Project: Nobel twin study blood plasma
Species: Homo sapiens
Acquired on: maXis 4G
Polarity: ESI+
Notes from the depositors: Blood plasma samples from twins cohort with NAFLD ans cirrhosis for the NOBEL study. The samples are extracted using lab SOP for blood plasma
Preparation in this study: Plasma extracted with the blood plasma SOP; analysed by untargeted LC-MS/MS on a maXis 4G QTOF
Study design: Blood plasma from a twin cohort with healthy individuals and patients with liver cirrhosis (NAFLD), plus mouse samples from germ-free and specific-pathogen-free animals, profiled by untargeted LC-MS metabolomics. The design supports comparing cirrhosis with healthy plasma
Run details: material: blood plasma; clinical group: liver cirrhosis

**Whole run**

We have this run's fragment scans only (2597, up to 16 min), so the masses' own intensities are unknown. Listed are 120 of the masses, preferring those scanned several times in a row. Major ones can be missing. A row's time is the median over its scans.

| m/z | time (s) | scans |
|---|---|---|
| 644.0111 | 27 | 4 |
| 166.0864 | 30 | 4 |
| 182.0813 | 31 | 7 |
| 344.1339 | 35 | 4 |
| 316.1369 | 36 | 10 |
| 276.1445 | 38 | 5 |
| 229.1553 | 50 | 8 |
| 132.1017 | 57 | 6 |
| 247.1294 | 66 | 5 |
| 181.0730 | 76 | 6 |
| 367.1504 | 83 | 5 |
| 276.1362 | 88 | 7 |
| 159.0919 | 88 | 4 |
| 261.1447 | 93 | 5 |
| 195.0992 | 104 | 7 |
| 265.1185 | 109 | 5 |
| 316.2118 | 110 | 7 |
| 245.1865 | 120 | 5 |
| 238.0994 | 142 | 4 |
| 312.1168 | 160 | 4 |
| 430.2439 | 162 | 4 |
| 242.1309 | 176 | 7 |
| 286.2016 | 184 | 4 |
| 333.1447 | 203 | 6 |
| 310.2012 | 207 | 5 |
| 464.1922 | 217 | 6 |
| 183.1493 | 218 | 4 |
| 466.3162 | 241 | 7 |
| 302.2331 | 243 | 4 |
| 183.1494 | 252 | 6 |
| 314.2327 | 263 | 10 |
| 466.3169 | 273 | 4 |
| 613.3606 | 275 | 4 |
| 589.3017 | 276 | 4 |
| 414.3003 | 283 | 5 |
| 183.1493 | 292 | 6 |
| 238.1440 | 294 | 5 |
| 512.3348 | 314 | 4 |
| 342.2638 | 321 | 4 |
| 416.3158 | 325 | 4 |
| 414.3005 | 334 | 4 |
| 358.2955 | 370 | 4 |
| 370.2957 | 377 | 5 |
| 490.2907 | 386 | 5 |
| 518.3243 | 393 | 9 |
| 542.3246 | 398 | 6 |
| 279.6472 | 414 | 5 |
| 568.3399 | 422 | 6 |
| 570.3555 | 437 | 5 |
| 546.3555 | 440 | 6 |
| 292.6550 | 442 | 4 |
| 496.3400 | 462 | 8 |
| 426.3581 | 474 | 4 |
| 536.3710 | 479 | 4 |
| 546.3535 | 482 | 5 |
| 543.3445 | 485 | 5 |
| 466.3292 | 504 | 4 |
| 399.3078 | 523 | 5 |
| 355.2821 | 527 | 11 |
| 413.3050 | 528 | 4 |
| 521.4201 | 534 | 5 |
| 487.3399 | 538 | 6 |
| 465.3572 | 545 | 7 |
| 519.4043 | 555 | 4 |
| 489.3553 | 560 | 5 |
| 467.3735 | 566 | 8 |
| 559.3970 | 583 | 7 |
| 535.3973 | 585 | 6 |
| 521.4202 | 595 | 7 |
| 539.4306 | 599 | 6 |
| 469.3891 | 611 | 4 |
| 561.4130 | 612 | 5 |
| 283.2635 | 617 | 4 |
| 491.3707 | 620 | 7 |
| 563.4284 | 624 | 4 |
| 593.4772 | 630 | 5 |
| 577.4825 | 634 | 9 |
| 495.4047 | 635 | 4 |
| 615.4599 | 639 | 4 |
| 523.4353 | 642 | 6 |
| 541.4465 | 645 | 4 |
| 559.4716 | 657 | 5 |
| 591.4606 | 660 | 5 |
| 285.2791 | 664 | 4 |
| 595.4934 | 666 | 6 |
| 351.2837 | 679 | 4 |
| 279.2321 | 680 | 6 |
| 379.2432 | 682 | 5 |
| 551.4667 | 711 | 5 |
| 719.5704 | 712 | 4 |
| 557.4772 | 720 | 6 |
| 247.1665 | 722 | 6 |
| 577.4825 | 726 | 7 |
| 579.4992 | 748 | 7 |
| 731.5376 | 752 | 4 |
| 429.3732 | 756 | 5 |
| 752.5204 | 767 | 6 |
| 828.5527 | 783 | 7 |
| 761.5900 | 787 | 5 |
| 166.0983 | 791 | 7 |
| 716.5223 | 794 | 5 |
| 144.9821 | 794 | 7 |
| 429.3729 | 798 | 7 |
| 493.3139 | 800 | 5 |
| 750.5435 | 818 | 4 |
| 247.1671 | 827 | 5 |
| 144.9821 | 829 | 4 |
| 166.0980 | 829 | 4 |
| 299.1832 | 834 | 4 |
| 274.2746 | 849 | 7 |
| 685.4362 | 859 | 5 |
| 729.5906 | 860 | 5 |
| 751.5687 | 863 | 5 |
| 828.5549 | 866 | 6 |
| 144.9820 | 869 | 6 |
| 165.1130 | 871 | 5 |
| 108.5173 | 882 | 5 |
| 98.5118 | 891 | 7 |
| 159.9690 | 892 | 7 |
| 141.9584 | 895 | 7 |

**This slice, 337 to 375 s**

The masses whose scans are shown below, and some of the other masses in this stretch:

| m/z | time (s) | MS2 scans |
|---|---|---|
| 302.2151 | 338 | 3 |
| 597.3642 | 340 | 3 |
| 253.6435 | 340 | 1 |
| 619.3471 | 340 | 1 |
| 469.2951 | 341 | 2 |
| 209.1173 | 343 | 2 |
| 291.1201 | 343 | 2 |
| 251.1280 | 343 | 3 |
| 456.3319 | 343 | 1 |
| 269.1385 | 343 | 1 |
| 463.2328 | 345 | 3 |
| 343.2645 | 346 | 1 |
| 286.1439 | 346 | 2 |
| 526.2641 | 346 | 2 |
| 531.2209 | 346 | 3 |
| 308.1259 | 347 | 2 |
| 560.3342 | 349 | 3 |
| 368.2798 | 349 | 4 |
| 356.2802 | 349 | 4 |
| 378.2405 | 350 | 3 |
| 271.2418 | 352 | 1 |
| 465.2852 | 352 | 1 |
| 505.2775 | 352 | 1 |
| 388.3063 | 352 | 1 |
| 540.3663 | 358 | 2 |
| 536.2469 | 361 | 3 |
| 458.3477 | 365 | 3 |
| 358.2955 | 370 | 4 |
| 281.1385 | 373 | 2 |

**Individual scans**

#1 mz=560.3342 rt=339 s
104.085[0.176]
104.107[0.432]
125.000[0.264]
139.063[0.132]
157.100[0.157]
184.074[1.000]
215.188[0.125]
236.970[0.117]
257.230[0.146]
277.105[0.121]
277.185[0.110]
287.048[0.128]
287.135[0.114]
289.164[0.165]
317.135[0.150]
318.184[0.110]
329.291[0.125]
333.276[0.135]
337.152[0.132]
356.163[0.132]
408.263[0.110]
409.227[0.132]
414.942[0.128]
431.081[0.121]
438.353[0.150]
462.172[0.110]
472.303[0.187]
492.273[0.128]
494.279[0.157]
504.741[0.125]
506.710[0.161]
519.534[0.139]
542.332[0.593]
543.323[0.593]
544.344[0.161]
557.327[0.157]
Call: Best ion formula, uncertain: C28H51NO8P+.

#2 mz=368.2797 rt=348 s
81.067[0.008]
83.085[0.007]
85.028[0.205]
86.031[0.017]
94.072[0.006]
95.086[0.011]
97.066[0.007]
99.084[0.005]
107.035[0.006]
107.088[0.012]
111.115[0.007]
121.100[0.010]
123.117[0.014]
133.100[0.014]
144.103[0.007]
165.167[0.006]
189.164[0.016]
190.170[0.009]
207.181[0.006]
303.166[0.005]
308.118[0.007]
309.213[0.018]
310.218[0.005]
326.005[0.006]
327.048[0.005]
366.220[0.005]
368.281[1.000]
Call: Composition C21H38NO4+; not identified further. A better scan would help confirm this. Confidence 0.96.
Peak formulas, by exact mass: 85.028: C4H5O2+; 95.086: C7H11+; 123.117: C9H15+; 189.164: C14H21+; 368.281: precursor

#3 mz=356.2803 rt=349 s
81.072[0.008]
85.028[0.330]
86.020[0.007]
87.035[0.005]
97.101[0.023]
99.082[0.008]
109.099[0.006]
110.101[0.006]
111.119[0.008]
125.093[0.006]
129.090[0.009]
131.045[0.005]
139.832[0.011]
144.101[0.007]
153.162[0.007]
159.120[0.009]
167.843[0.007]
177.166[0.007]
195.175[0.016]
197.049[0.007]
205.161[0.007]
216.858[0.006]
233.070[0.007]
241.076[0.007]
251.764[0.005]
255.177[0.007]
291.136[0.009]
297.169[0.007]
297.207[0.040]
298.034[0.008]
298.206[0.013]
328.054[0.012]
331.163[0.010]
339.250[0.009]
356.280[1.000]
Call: Level 3: CAR 13:1 | C20H37NO4 | [M+H]+. The chain is known only by its carbons and double bonds.
Peak formulas, by exact mass: 85.028: C4H5O2+; 97.101: C7H13+; 195.175: C13H23O+; 356.280: precursor

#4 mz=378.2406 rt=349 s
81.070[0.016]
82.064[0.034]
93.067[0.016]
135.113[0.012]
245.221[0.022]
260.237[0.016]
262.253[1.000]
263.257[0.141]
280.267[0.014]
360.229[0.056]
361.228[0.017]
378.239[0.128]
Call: Composition C18H37NO5P+; not identified further.

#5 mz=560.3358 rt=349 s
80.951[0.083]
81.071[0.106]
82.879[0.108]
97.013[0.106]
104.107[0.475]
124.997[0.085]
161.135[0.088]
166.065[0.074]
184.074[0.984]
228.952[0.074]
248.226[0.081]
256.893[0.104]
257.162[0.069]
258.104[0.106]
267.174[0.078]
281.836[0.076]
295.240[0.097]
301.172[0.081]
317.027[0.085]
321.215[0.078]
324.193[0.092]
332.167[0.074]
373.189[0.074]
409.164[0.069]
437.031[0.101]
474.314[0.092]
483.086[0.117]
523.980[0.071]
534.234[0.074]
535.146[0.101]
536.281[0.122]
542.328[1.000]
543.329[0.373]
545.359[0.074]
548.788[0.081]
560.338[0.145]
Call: Composition C28H51NO8P+; not identified further. A better scan would help confirm this.

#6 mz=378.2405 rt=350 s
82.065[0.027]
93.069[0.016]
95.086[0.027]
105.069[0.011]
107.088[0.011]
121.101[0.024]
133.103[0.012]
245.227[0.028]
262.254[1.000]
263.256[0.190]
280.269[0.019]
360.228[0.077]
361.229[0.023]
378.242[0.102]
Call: Composition C18H37NO5P+; not identified further. Much of the strong signal is not assigned to this ion.

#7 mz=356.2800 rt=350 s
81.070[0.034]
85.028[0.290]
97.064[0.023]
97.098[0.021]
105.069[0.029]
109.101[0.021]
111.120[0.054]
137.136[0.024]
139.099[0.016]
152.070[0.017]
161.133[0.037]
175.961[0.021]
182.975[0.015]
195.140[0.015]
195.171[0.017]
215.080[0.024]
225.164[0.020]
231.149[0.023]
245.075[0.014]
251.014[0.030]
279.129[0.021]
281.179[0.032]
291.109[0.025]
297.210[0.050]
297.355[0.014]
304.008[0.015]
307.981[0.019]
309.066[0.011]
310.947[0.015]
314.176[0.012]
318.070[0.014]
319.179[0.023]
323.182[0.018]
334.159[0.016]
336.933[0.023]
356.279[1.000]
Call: Best ion formula, uncertain: C20H38NO4+. Confidence 0.79. Class: Fatty Acyls.
Peak formulas, by exact mass: 81.070: C6H9+; 85.028: C4H5O2+; 97.064: C6H9O+; 105.069: C8H9+; 109.101: C8H13+; 152.070: C8H10NO2+; 161.133: C12H17+; 225.164: C17H21+; 356.279: precursor

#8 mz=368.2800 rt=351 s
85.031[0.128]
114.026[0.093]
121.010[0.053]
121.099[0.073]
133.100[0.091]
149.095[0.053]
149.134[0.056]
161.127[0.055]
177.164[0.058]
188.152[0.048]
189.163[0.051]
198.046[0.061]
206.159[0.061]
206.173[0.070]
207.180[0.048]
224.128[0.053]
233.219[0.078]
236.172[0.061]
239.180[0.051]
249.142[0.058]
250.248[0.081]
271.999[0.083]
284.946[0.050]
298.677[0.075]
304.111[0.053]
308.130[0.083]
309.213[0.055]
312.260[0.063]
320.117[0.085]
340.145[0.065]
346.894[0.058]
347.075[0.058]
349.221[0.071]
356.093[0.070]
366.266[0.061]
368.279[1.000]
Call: Best ion formula, uncertain: C21H38NO4+. A better scan would help confirm this.

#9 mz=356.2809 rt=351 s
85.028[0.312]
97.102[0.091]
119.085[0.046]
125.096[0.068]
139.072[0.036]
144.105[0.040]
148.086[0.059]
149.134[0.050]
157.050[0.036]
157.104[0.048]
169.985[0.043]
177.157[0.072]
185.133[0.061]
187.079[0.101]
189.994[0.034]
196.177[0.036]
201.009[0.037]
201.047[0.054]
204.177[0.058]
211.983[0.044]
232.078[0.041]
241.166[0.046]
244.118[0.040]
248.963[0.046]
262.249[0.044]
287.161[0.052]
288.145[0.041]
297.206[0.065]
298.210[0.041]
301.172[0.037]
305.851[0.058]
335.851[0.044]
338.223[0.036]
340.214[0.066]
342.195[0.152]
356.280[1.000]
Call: Best ion formula, uncertain: C20H38NO4+. A better scan would help confirm this.

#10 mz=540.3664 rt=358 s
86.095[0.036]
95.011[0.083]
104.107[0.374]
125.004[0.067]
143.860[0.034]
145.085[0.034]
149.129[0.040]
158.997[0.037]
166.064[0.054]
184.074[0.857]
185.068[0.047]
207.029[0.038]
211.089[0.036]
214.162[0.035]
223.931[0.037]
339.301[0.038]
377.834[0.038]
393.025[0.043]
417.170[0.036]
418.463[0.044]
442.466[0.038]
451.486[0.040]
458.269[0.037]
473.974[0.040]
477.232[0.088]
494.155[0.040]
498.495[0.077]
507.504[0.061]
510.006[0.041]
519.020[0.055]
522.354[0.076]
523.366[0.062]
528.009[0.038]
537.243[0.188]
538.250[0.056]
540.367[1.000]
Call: Best ion formula, uncertain: C26H55NO8P+.

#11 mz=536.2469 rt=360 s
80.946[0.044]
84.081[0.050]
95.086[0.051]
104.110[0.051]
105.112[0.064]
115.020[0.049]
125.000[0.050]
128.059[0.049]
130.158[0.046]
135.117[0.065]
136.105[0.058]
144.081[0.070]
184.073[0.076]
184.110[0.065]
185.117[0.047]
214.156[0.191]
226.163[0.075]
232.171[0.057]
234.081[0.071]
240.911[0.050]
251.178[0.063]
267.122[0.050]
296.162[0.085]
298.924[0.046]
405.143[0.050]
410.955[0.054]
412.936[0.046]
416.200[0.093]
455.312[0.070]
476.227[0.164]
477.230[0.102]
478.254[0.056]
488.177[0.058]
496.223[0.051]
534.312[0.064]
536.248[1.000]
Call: Low-mass fragments fit 144.081 C10H10N+, 135.117 C10H15+, 84.081 C5H10N+. Formula: undetermined. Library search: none.

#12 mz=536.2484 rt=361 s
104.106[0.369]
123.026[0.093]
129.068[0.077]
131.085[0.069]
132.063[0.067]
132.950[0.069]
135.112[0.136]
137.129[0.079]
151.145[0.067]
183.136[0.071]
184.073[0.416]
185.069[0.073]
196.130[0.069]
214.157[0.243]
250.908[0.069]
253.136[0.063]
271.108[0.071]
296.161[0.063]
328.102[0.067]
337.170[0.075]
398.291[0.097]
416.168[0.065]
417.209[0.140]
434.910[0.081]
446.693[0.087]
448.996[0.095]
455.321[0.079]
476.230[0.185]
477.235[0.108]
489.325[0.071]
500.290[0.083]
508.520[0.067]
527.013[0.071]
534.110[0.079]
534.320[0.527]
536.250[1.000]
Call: Low-mass fragments fit 131.085 C10H11+. Formula: undetermined. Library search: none.

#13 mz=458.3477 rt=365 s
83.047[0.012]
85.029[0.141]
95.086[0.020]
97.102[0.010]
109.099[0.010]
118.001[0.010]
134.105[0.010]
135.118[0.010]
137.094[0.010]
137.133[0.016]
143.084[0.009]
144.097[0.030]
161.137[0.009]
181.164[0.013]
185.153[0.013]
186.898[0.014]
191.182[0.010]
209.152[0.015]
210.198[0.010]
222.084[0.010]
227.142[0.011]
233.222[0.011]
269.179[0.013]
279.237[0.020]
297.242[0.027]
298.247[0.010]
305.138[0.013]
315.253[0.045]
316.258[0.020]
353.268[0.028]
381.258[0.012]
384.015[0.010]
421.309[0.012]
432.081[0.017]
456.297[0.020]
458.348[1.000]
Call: Best ion formula, uncertain: C25H48NO6+. Confidence 0.80. Class: Fatty Acyls.
Peak formulas, by exact mass: 85.029: C4H5O2+; 95.086: C7H11+; 97.102: C7H13+; 137.133: C10H17+; 185.153: C11H21O2+; 227.142: C16H19O+; 297.242: C18H33O3+; 315.253: C18H35O4+; 353.268: C21H37O4+; 458.348: precursor

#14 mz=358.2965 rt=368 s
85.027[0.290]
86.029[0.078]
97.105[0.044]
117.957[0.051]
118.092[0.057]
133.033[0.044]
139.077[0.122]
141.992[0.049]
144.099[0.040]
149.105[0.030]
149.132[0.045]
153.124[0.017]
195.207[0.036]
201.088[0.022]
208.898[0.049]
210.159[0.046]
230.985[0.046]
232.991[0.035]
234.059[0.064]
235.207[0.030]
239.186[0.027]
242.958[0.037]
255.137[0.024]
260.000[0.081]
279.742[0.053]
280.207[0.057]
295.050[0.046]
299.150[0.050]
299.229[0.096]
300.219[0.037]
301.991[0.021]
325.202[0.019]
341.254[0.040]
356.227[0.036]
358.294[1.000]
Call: Best ion formula, uncertain: C20H40NO4+. A better scan would help confirm this.

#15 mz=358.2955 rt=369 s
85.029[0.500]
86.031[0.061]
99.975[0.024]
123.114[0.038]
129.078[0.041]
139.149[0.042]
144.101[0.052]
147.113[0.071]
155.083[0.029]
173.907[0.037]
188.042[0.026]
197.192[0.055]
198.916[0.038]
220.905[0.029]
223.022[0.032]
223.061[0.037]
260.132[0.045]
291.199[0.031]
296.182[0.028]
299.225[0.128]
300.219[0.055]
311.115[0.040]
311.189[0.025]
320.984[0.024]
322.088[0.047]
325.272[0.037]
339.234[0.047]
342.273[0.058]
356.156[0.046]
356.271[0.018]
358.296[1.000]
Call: Best ion formula, uncertain: C20H40NO4+. Confidence 0.80. Class: Fatty Acyls.
Peak formulas, by exact mass: 85.029: C4H5O2+; 144.101: C7H14NO2+; 358.296: precursor

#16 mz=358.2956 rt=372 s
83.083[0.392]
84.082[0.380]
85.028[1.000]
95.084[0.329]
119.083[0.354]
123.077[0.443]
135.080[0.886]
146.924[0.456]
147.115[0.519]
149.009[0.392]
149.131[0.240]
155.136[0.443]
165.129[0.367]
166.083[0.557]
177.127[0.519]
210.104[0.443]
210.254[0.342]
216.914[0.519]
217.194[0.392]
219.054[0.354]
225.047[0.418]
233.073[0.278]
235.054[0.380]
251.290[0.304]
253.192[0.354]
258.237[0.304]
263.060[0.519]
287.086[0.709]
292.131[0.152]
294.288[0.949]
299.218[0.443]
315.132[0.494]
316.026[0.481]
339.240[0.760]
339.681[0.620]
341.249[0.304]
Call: Low-mass fragments fit 135.080 C9H11O+, 85.028 C4H5O2+. Formula: undetermined. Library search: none.

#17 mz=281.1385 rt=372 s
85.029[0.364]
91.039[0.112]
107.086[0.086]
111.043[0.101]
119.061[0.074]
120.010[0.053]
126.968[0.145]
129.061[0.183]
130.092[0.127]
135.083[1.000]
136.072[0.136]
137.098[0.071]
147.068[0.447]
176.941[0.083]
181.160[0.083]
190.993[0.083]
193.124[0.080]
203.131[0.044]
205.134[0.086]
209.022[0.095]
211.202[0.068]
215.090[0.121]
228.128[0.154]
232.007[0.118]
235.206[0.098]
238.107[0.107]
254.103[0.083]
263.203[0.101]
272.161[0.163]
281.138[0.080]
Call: Best ion formula, uncertain: C15H21O5+. Much of the strong signal is not assigned to this ion.

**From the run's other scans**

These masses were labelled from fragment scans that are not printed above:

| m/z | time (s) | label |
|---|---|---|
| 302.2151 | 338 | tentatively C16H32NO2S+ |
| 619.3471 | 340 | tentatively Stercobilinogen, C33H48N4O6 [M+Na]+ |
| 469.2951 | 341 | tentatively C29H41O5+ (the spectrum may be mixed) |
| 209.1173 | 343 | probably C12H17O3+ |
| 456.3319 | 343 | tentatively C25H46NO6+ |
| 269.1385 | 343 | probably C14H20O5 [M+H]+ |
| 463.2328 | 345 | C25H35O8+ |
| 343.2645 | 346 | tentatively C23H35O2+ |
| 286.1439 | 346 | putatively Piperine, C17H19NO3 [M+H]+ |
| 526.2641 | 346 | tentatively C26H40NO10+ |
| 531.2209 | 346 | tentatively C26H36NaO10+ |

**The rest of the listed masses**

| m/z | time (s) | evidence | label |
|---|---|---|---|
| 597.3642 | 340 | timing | probably [M+H]+ of the molecule that gives 619.3471 (tentatively Stercobilinogen) |
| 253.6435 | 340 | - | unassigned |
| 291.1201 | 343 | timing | probably [M+Na]+ of the molecule that gives 269.1385 (C14H20O5) |
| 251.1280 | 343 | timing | probably [M+H-H2O]+ of the molecule that gives 269.1385 (C14H20O5) |
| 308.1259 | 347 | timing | probably [M+Na]+ of the molecule that gives 286.1439 (putatively Piperine) |
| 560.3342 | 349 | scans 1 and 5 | tentatively C28H51NO8P+ |
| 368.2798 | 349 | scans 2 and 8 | probably C21H38NO4+ |
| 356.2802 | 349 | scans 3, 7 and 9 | CAR 13:1, C20H37NO4 [M+H]+ |
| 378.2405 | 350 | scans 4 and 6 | probably C18H37NO5P+ |
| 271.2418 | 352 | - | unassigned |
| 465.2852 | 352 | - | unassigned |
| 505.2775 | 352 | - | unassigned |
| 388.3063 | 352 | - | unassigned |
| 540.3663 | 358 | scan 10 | tentatively C26H55NO8P+ |
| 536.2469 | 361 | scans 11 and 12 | unassigned |
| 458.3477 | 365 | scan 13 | tentatively C25H48NO6+ |
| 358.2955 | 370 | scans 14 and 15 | tentatively C20H40NO4+ |
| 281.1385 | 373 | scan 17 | tentatively C15H21O5+ (the spectrum may be mixed) |

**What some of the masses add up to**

- At 340 s, 2 masses probably come from one molecule, tentatively Stercobilinogen (C33H48N4O6): 619.3471 [M+Na]+ and 597.3642 [M+H]+.
- At 343 s, 3 masses probably come from one molecule, C14H20O5: 269.1385 [M+H]+, 291.1201 [M+Na]+ and 251.1280 [M+H-H2O]+.
- At 346 s, 2 masses probably come from one molecule, putatively Piperine (C17H19NO3): 286.1439 [M+H]+ and 308.1259 [M+Na]+.